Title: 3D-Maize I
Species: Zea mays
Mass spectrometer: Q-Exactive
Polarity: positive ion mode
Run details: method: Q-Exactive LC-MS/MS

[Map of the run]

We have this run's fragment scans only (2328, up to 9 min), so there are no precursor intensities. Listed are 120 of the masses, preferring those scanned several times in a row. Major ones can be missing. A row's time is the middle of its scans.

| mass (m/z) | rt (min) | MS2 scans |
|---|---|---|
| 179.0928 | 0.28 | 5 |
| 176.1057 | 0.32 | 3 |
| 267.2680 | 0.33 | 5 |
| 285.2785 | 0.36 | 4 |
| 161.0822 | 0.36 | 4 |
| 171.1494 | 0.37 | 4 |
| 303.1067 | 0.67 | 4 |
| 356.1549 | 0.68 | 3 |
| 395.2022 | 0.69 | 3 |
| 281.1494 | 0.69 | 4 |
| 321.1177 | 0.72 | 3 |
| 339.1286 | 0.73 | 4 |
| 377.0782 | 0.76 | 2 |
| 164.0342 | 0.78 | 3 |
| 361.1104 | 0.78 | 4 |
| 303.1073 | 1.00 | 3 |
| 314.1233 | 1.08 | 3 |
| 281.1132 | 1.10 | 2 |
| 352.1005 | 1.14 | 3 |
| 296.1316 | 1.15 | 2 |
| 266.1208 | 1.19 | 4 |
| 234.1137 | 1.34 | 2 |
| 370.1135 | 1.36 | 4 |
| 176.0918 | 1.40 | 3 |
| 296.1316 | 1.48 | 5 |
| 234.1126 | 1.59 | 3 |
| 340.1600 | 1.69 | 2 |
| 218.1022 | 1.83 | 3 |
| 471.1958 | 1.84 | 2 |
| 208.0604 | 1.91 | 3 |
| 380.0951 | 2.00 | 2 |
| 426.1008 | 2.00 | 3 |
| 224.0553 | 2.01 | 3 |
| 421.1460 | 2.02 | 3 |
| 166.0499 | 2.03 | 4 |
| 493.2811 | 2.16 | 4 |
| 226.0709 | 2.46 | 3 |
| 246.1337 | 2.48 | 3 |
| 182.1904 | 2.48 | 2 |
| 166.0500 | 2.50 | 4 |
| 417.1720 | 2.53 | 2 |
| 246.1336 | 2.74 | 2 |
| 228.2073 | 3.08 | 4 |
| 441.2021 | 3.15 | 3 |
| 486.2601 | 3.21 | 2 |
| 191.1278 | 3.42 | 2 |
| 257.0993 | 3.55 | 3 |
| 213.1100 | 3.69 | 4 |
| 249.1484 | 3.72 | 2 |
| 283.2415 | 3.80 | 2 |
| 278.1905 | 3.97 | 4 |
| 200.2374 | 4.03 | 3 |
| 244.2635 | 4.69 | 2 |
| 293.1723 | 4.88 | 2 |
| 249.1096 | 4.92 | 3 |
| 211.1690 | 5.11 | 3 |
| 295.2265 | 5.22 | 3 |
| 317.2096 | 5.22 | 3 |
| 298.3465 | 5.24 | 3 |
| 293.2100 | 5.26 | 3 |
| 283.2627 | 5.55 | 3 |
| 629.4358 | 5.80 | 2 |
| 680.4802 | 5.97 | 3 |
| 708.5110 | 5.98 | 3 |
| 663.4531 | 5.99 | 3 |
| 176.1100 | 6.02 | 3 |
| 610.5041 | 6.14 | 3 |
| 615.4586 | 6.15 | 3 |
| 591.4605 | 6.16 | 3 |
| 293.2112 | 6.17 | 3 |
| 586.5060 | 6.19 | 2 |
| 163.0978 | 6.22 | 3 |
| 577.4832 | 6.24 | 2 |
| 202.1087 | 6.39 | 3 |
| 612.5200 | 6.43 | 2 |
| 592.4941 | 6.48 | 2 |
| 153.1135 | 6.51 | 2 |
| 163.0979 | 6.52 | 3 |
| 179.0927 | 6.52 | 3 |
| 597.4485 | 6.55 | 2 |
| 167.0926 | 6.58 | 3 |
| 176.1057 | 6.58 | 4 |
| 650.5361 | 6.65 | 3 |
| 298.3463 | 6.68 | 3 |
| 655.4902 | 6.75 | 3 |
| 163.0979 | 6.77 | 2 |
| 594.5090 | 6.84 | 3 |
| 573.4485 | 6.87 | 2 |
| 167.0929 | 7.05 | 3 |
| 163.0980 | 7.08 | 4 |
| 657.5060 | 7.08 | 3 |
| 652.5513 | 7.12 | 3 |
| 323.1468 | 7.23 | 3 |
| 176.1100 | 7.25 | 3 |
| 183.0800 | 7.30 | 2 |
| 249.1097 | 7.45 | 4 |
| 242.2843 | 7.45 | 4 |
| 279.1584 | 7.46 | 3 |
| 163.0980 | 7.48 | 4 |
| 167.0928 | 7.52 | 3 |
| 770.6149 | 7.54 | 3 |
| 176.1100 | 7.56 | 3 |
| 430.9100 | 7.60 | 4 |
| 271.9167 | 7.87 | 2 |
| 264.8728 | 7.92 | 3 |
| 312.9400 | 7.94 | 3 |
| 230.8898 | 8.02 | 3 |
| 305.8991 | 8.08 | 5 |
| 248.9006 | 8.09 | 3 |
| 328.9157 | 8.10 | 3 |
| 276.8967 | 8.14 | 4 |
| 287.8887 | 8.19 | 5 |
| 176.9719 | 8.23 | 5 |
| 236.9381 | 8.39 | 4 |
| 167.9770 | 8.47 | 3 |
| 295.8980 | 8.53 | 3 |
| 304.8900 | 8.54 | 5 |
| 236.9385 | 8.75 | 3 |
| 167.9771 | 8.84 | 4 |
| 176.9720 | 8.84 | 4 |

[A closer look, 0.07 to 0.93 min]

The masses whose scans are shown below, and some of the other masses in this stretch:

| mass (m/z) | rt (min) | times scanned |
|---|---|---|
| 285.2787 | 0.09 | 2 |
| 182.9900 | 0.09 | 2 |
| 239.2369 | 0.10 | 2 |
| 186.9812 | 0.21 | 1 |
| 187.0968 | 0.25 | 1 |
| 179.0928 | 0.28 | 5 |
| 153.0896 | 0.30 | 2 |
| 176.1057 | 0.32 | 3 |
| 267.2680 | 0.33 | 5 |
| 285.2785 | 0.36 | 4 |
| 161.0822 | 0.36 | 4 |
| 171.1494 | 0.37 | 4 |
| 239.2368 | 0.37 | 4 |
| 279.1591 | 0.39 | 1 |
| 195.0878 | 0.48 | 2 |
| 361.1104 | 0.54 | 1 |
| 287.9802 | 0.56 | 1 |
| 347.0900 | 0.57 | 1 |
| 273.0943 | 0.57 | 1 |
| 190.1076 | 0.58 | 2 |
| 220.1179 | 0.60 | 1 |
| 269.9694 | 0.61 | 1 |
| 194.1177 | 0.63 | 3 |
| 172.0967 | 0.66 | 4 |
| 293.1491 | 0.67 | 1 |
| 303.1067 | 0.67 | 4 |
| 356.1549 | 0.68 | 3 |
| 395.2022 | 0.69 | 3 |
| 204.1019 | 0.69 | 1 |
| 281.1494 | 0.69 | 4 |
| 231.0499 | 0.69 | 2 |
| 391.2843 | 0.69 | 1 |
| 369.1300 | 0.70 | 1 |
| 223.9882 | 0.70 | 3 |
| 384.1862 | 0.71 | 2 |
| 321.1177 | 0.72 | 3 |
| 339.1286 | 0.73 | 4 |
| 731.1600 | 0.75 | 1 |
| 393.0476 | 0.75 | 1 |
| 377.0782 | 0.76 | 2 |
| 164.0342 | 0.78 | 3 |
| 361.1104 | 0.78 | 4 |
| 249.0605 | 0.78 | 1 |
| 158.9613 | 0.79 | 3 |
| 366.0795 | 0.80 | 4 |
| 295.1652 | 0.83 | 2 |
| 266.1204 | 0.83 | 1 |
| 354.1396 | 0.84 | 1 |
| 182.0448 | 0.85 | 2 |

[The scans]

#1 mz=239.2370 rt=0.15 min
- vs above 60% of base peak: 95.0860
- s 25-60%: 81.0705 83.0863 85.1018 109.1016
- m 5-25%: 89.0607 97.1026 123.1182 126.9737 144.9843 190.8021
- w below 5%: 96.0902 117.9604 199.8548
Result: Composition C16H31O+; not identified further. Estimated probability 1.00. Class: Fatty Acyls.
Peak assignments: m/z 81.0705 C6H9+; m/z 83.0863 C6H11+; m/z 85.1018 C6H13+; m/z 95.0860 C7H11+; m/z 109.1016 C8H13+

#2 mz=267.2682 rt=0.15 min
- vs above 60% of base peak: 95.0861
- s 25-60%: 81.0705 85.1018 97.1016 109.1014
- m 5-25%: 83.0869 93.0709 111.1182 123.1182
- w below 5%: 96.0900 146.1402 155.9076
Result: Composition C18H35O+; not identified further. Estimated probability 1.00. Class: Fatty Acyls.
Peak assignments: m/z 81.0705 C6H9+; m/z 85.1018 C6H13+; m/z 93.0709 C7H9+; m/z 95.0861 C7H11+; m/z 97.1016 C7H13+; m/z 109.1014 C8H13+; m/z 123.1182 C9H15+
Possible structures for C18H36O2 [M+H-H2O]+ (probability): 10% stearic acid, CCCCCCCCCCCCCCCCCC(=O)O; 90% something else

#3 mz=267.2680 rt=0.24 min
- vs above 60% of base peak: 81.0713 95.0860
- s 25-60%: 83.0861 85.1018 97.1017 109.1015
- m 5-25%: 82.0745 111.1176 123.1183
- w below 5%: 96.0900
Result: Composition C18H35O+; not identified further. Estimated probability 1.00. Class: Fatty Acyls.
Peak assignments: m/z 83.0861 C6H11+; m/z 85.1018 C6H13+; m/z 95.0860 C7H11+; m/z 97.1017 C7H13+; m/z 109.1015 C8H13+; m/z 111.1176 C8H15+
Possible structures for C18H36O2 [M+H-H2O]+ (probability): 10% stearic acid, CCCCCCCCCCCCCCCCCC(=O)O; 90% something else

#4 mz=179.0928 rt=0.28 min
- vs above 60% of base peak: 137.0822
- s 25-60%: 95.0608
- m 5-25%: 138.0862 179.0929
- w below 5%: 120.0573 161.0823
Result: Composition C8H11N4O+; not identified further. Estimated probability 1.00.
Peak assignments: m/z 95.0608 C5H7N2+; m/z 137.0822 C6H9N4+; m/z 161.0823 C8H9N4+; m/z 179.0929 C8H11N4O+ precursor

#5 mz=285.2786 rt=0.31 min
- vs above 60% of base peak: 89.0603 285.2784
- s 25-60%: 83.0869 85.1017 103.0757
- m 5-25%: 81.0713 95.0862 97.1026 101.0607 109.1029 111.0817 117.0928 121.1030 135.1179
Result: Composition C18H37O2+; not identified further. This ion alone may not settle the call. Estimated probability 0.93.
Peak assignments: m/z 85.1017 C6H13+; m/z 95.0862 C7H11+; m/z 101.0607 C5H9O2+; m/z 103.0757 C5H11O2+; m/z 111.0817 C7H11O+; m/z 135.1179 C10H15+; m/z 285.2784 C18H37O2+ precursor

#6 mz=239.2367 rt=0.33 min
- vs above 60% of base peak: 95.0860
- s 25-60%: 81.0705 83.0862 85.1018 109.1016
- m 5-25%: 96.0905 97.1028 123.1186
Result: Composition C16H31O+; not identified further. Estimated probability 1.00. Class: Fatty Acyls.
Peak assignments: m/z 81.0705 C6H9+; m/z 83.0862 C6H11+; m/z 85.1018 C6H13+; m/z 95.0860 C7H11+; m/z 109.1016 C8H13+

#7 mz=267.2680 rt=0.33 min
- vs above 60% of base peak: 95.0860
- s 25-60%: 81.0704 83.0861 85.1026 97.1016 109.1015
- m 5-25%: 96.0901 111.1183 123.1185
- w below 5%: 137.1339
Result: Composition C18H35O+; not identified further. Estimated probability 1.00. Class: Fatty Acyls.
Peak assignments: m/z 81.0704 C6H9+; m/z 83.0861 C6H11+; m/z 95.0860 C7H11+; m/z 97.1016 C7H13+; m/z 109.1015 C8H13+; m/z 137.1339 C10H17+
Possible structures for C18H36O2 [M+H-H2O]+ (probability): 10% stearic acid, CCCCCCCCCCCCCCCCCC(=O)O; 90% something else

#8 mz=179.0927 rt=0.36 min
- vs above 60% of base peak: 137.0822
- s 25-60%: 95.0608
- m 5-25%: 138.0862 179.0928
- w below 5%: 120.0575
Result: Composition C8H11N4O+; not identified further. Estimated probability 1.00.
Peak assignments: m/z 95.0608 C5H7N2+; m/z 137.0822 C6H9N4+; m/z 179.0928 C8H11N4O+ precursor

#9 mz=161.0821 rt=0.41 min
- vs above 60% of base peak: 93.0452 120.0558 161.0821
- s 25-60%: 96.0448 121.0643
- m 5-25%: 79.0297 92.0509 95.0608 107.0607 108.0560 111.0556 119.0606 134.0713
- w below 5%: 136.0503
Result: Composition C8H9N4+; not identified further. Estimated probability 0.97.
Peak assignments: m/z 79.0297 C4H3N2+; m/z 93.0452 C5H5N2+; m/z 95.0608 C5H7N2+; m/z 107.0607 C6H7N2+; m/z 108.0560 C5H6N3+; m/z 119.0606 C7H7N2+; m/z 120.0558 C6H6N3+; m/z 121.0643 C6H7N3+•; m/z 134.0713 C7H8N3+; m/z 161.0821 C8H9N4+ precursor

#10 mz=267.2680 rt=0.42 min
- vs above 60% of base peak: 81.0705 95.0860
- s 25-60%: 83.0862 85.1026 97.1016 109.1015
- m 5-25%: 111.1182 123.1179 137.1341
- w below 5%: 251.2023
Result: Composition C18H35O+; not identified further. Estimated probability 1.00. Class: Fatty Acyls.
Peak assignments: m/z 81.0705 C6H9+; m/z 83.0862 C6H11+; m/z 95.0860 C7H11+; m/z 97.1016 C7H13+; m/z 109.1015 C8H13+; m/z 123.1179 C9H15+
Possible structures for C18H36O2 [M+H-H2O]+ (probability): 10% stearic acid, CCCCCCCCCCCCCCCCCC(=O)O; 90% something else

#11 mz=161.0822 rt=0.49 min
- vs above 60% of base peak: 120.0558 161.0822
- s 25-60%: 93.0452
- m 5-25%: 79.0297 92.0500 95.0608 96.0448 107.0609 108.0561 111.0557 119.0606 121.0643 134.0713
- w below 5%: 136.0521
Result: Composition C8H9N4+; not identified further. Estimated probability 0.97.
Peak assignments: m/z 79.0297 C4H3N2+; m/z 92.0500 C6H6N+; m/z 93.0452 C5H5N2+; m/z 95.0608 C5H7N2+; m/z 107.0609 C6H7N2+; m/z 108.0561 C5H6N3+; m/z 119.0606 C7H7N2+; m/z 120.0558 C6H6N3+; m/z 121.0643 C6H7N3+•; m/z 134.0713 C7H8N3+; m/z 161.0822 C8H9N4+ precursor

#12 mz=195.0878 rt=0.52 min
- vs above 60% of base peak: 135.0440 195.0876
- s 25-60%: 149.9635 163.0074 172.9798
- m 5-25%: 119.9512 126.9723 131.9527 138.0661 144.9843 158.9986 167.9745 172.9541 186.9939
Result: Ion formula probably C8H11N4O2+.

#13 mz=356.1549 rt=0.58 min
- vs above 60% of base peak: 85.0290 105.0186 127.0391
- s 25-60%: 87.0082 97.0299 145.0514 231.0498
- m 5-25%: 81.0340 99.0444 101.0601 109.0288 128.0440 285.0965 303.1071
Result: C13H26NO10+; most likely C13H22O10 as [M+NH4]+. No structure assigned. Estimated probability 1.00.
Peak assignments: m/z 81.0340 C5H5O+; m/z 85.0290 C4H5O2+; m/z 87.0082 C3H3O3+; m/z 99.0444 C5H7O2+; m/z 101.0601 C5H9O2+; m/z 105.0186 C3H5O4+; m/z 109.0288 C6H5O2+; m/z 127.0391 C6H7O3+; m/z 285.0965 C13H17O7+; m/z 303.1071 C13H19O8+

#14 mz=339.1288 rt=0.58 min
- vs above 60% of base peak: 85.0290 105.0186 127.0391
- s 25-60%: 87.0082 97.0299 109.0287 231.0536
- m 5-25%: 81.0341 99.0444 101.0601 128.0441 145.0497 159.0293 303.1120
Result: Appears at about the same time as scan 13, and together they fit one molecule, C13H22O10, as [M+NH4]+ there and [M+H]+ here. The ion is then C13H23O10+.
Peak assignments: m/z 81.0341 C5H5O+; m/z 85.0290 C4H5O2+; m/z 87.0082 C3H3O3+; m/z 99.0444 C5H7O2+; m/z 101.0601 C5H9O2+; m/z 105.0186 C3H5O4+; m/z 109.0287 C6H5O2+; m/z 127.0391 C6H7O3+; m/z 145.0497 C6H9O4+; m/z 159.0293 C6H7O5+

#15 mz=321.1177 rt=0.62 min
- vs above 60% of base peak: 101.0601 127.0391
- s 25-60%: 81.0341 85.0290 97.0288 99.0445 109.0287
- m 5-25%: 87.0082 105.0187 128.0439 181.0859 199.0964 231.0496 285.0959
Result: Comes out with scan 13, and together they fit one molecule, C13H22O10, as [M+NH4]+ there and [M+H-H2O]+ here. So this ion is probably C13H21O9+.
Peak assignments: m/z 81.0341 C5H5O+; m/z 85.0290 C4H5O2+; m/z 87.0082 C3H3O3+; m/z 97.0288 C5H5O2+; m/z 99.0445 C5H7O2+; m/z 101.0601 C5H9O2+; m/z 105.0187 C3H5O4+; m/z 109.0287 C6H5O2+; m/z 127.0391 C6H7O3+; m/z 181.0859 C10H13O3+; m/z 199.0964 C10H15O4+; m/z 231.0496 C9H11O7+

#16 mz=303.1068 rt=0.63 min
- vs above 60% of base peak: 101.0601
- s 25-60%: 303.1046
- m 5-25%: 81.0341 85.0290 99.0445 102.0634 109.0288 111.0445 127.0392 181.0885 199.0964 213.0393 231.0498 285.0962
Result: Elutes with scan 13, and the two masses fit one molecule, C13H22O10, as [M+NH4]+ there and [M+H-2H2O]+ here. So this ion is probably C13H19O8+.
Peak assignments: m/z 81.0341 C5H5O+; m/z 85.0290 C4H5O2+; m/z 99.0445 C5H7O2+; m/z 101.0601 C5H9O2+; m/z 109.0288 C6H5O2+; m/z 111.0445 C6H7O2+; m/z 127.0392 C6H7O3+; m/z 199.0964 C10H15O4+; m/z 213.0393 C9H9O6+; m/z 231.0498 C9H11O7+

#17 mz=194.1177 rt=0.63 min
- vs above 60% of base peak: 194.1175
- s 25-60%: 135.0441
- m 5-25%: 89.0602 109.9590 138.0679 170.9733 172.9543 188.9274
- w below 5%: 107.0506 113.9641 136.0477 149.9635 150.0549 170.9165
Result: Composition C11H16NO2+; not identified further. Estimated probability 0.98.
Peak assignments: m/z 135.0441 C8H7O2+; m/z 138.0679 C8H10O2+•; m/z 150.0549 C8H8NO2+; m/z 194.1175 C11H16NO2+ precursor

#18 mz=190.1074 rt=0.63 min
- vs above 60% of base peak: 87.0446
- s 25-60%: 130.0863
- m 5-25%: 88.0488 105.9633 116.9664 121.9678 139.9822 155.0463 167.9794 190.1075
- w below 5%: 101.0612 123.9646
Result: Composition C8H16NO4+; not identified further. Estimated probability 1.00. Class: Carboxylic acids and derivatives.
Peak assignments: m/z 87.0446 C4H7O2+; m/z 130.0863 C6H12NO2+; m/z 190.1075 C8H16NO4+ precursor

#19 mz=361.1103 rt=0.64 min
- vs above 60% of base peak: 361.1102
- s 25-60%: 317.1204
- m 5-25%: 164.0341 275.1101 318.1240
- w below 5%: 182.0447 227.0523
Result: C13H22NaO10+; most likely C13H22O10 as [M+Na]+. No structure assigned. Estimated probability 0.98.
Peak assignments: m/z 275.1101 C10H20NaO7+; m/z 317.1204 C12H22NaO8+; m/z 361.1102 C13H22NaO10+ precursor

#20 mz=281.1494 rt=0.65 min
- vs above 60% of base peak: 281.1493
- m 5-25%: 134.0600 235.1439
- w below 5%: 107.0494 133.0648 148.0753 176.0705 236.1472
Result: Ion formula probably C14H21N2O4+. Estimated probability 0.90. Class: Carboxylic acids and derivatives.
Peak assignments: m/z 107.0494 C7H7O+; m/z 133.0648 C9H9O+; m/z 134.0600 C8H8NO+; m/z 148.0753 C9H10NO+; m/z 176.0705 C10H10NO2+; m/z 235.1439 C13H19N2O2+; m/z 281.1493 C14H21N2O4+ precursor
Possible structures for C14H20N2O4 [M+H]+ (probability): 17% CCC(C)C(N=Cc1c(CO)cnc(C)c1O)C(=O)O; 3% Val-Tyr, CC(C)C(N)C(=O)NC(Cc1ccc(O)cc1)C(=O)O; 80% something else

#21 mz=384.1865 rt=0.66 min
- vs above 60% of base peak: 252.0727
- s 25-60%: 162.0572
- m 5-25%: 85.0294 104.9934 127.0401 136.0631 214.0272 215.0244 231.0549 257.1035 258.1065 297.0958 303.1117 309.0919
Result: Composition C15H30NO10+; not identified further. This scan alone may not settle the call. Estimated probability 0.91.
Peak assignments: m/z 85.0294 C4H5O2+; m/z 127.0401 C6H7O3+; m/z 252.0727 C8H14NO8+; m/z 257.1035 C12H17O6+

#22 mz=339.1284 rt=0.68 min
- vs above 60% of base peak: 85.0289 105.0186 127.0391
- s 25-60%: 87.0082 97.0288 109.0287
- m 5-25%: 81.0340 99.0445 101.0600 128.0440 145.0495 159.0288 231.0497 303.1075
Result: Comes out with scan 13, and together they fit one molecule, C13H22O10, as [M+NH4]+ there and [M+H]+ here. That would make the ion C13H23O10+.
Peak assignments: m/z 81.0340 C5H5O+; m/z 85.0289 C4H5O2+; m/z 87.0082 C3H3O3+; m/z 97.0288 C5H5O2+; m/z 99.0445 C5H7O2+; m/z 101.0600 C5H9O2+; m/z 105.0186 C3H5O4+; m/z 109.0287 C6H5O2+; m/z 127.0391 C6H7O3+; m/z 145.0495 C6H9O4+; m/z 159.0288 C6H7O5+; m/z 303.1075 C13H19O8+

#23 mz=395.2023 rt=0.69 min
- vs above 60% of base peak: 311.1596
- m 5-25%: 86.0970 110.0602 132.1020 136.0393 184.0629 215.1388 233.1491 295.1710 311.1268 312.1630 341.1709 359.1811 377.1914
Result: C16H31N2O9+; most likely C16H30N2O9 as [M+H]+. No structure assigned. Estimated probability 0.87. Class: Carboxylic acids and derivatives.
Peak assignments: m/z 86.0970 C5H12N+; m/z 110.0602 C6H8NO+; m/z 132.1020 C6H14NO2+; m/z 136.0393 C7H6NO2+; m/z 215.1388 C10H19N2O3+; m/z 341.1709 C16H25N2O6+; m/z 359.1811 C16H27N2O7+; m/z 377.1914 C16H29N2O8+

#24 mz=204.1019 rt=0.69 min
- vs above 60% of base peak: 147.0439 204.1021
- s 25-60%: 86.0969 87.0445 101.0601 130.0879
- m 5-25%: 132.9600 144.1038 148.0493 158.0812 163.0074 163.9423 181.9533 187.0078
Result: Ion formula probably C12H14NO2+. Estimated probability 0.76.
Peak assignments: m/z 87.0445 C4H7O2+; m/z 101.0601 C5H9O2+; m/z 147.0439 C9H7O2+; m/z 204.1021 C12H14NO2+ precursor

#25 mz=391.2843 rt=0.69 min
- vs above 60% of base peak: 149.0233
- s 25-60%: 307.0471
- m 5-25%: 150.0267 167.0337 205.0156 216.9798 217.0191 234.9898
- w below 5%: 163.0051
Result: C24H39O4+; most likely C24H38O4 as [M+H]+. No structure assigned. Estimated probability 0.90. Class: Benzene and substituted derivatives.
Peak assignments: m/z 149.0233 C8H5O3+; m/z 167.0337 C8H7O4+

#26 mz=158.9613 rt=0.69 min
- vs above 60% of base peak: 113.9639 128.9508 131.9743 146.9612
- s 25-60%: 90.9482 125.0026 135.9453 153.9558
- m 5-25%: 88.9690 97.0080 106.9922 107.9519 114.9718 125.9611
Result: Reads as inorganic or metal-containing ion. Estimated probability 0.80.

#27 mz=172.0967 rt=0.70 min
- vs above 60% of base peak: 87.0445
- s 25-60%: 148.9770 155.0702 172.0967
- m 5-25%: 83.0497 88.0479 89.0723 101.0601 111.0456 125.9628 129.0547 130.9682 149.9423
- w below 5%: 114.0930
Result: Ion formula probably C8H14NO3+. This scan alone may not settle the call. Estimated probability 0.78.
Peak assignments: m/z 83.0497 C5H7O+; m/z 87.0445 C4H7O2+; m/z 101.0601 C5H9O2+; m/z 129.0547 C6H9O3+; m/z 155.0702 C8H11O3+; m/z 172.0967 C8H14NO3+ precursor

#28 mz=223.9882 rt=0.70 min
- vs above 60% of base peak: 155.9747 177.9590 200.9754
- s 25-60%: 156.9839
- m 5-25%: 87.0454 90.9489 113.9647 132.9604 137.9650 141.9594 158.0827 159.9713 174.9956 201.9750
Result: Reads as inorganic or metal-containing ion. Estimated probability 0.80.

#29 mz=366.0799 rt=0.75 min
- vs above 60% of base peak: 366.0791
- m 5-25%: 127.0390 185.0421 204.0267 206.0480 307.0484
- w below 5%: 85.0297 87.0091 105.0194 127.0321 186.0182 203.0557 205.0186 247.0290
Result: C14H17NNaO9+; most likely C14H17NO9 as [M+Na]+. No structure assigned. Estimated probability 0.84.
Peak assignments: m/z 105.0194 C3H5O4+; m/z 127.0390 C6H7O3+; m/z 185.0421 C6H10NaO5+; m/z 203.0557 C8H11O6+; m/z 204.0267 C8H7NNaO4+; m/z 366.0791 C14H17NNaO9+ precursor
Possible structures for C14H17NO9 [M+Na]+ (probability): 17% DIBOA + O-Hex, O=C1C(OC2OC(CO)C(O)C(O)C2O)Oc2ccccc2N1O; 10% O=C1C(O)Oc2ccccc2N1OC1OC(CO)C(O)C(O)C1O; 73% something else

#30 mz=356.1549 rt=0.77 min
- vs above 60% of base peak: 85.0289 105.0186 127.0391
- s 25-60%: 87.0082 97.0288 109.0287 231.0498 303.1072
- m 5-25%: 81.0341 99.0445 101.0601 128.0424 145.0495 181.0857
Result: C13H26NO10+; most likely C13H22O10 as [M+NH4]+. No structure assigned. Estimated probability 0.99.
Peak assignments: m/z 81.0341 C5H5O+; m/z 85.0289 C4H5O2+; m/z 87.0082 C3H3O3+; m/z 97.0288 C5H5O2+; m/z 99.0445 C5H7O2+; m/z 101.0601 C5H9O2+; m/z 105.0186 C3H5O4+; m/z 109.0287 C6H5O2+; m/z 127.0391 C6H7O3+; m/z 145.0495 C6H9O4+; m/z 181.0857 C10H13O3+; m/z 303.1072 C13H19O8+

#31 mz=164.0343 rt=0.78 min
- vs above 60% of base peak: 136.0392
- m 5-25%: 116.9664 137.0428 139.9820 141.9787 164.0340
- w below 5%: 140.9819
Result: Composition C8H6NO3+; not identified further. Estimated probability 0.99.
Peak assignments: m/z 136.0392 C7H6NO2+; m/z 164.0340 C8H6NO3+ precursor
Possible structures for C8H5NO3 [M+H]+ (probability): 24% 6-hydroxy-1,3-benzoxazole-2-carbaldehyde, O=Cc1nc2ccc(O)cc2o1; 12% 5-hydroxy-1,3-benzoxazole-2-carbaldehyde, O=Cc1nc2cc(O)ccc2o1; 64% something else

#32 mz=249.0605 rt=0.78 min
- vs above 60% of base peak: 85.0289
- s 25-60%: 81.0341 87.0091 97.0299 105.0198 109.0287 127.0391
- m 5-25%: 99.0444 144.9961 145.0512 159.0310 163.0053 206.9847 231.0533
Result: Ion formula probably C9H13O8+. This spectrum alone may not be enough to confirm it. Estimated probability 0.71.
Peak assignments: m/z 81.0341 C5H5O+; m/z 85.0289 C4H5O2+; m/z 99.0444 C5H7O2+; m/z 109.0287 C6H5O2+; m/z 127.0391 C6H7O3+
Possible structures for C9H14O9 [M+H-H2O]+ (probability): 39% O=C(O)CC(=O)OCC1OC(O)C(O)C(O)C1O; 61% something else

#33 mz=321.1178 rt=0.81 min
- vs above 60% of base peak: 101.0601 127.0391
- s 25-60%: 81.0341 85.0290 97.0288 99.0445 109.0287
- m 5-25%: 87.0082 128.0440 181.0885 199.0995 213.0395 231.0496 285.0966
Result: This mass peaks at the same time as that of scan 13, and the two masses fit one molecule, C13H22O10, as [M+NH4]+ there and [M+H-H2O]+ here. So this ion is probably C13H21O9+.
Peak assignments: m/z 81.0341 C5H5O+; m/z 85.0290 C4H5O2+; m/z 87.0082 C3H3O3+; m/z 97.0288 C5H5O2+; m/z 99.0445 C5H7O2+; m/z 101.0601 C5H9O2+; m/z 109.0287 C6H5O2+; m/z 127.0391 C6H7O3+; m/z 231.0496 C9H11O7+; m/z 285.0966 C13H17O7+

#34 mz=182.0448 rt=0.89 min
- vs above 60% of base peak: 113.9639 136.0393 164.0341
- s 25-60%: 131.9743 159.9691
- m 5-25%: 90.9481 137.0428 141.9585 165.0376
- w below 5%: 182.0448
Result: Likely DIBOA, O=C1C(O)Oc2ccccc2N1O (C8H7NO4, [M+H]+). Some main peaks are unassigned, so the spectrum may be mixed.

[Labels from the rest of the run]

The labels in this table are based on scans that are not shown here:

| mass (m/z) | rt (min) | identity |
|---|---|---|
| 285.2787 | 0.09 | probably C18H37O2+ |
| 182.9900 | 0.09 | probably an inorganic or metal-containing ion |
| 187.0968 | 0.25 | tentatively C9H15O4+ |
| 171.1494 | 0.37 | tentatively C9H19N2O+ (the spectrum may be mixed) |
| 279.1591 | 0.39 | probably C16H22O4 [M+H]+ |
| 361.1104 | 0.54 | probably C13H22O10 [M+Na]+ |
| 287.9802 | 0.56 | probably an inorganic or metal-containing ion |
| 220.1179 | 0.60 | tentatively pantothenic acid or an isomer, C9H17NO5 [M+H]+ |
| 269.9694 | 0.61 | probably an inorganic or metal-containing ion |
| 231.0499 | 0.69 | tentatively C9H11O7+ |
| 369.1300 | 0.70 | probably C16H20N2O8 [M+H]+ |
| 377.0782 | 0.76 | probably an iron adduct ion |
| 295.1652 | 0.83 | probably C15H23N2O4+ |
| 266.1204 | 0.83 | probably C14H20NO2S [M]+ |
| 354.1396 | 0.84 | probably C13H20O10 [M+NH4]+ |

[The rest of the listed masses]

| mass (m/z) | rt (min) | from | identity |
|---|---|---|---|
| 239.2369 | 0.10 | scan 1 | C16H31O+ |
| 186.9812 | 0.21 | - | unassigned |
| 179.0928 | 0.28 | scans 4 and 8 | C8H11N4O+ |
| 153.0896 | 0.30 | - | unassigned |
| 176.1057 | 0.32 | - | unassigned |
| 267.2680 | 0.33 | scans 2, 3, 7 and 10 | C18H35O+ |
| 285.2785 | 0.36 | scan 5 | probably C18H37O2+ |
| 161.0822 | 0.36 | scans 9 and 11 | C8H9N4+ |
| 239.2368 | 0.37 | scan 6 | C16H31O+ |
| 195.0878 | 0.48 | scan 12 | tentatively C8H11N4O2+ |
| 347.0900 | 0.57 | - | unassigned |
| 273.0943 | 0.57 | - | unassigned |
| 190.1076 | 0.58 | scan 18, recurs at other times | C8H16NO4+ (perhaps background, or a peak's tail) |
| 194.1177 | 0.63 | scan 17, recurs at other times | C11H16NO2+ (perhaps background, or a peak's tail) |
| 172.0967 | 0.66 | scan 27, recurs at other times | tentatively C8H14NO3+ (perhaps background, or a peak's tail) |
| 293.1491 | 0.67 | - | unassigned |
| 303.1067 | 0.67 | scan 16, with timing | probably [M+H-2H2O]+ of the molecule that gives 339.1286 (C13H22O10) |
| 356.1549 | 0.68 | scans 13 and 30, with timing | probably [M+NH4]+ of the molecule that gives 339.1286 (C13H22O10) |
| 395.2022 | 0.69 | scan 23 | probably C16H30N2O9 [M+H]+ |
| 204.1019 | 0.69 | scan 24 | tentatively C12H14NO2+ |
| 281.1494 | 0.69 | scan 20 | tentatively C14H21N2O4+ |
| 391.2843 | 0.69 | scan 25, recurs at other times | probably C24H38O4 [M+H]+ (perhaps background, or a peak's tail) |
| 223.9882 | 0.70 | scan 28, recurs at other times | probably an inorganic or metal-containing ion (perhaps background, or a peak's tail) |
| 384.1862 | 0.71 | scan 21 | probably C15H30NO10+ |
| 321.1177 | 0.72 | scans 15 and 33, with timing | probably [M+H-H2O]+ of the molecule that gives 339.1286 (C13H22O10) |
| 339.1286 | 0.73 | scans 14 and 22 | probably C13H22O10 [M+H]+ |
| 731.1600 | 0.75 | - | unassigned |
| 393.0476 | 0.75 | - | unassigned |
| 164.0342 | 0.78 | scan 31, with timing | probably [M+H-H2O]+ of the molecule that gives 182.0448 (likely DIBOA) |
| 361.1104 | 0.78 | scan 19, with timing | probably [M+Na]+ of the molecule that gives 339.1286 (C13H22O10) |
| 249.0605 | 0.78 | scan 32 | tentatively C9H13O8+ |
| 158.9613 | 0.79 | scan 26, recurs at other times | probably an inorganic or metal-containing ion (perhaps background, or a peak's tail) |
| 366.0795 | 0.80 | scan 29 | probably C14H17NO9 [M+Na]+ |
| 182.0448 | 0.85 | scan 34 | likely DIBOA, C8H7NO4 [M+H]+ (the spectrum may be mixed) |

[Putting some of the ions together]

- At 0.73 min, 5 masses probably come from one molecule, C13H22O10: 339.1286 [M+H]+, 361.1104 [M+Na]+, 356.1549 [M+NH4]+, 321.1177 [M+H-H2O]+ and 303.1067 [M+H-2H2O]+.
- At 0.85 min, 2 masses probably come from one molecule, likely DIBOA (C8H7NO4): 182.0448 [M+H]+ and 164.0342 [M+H-H2O]+.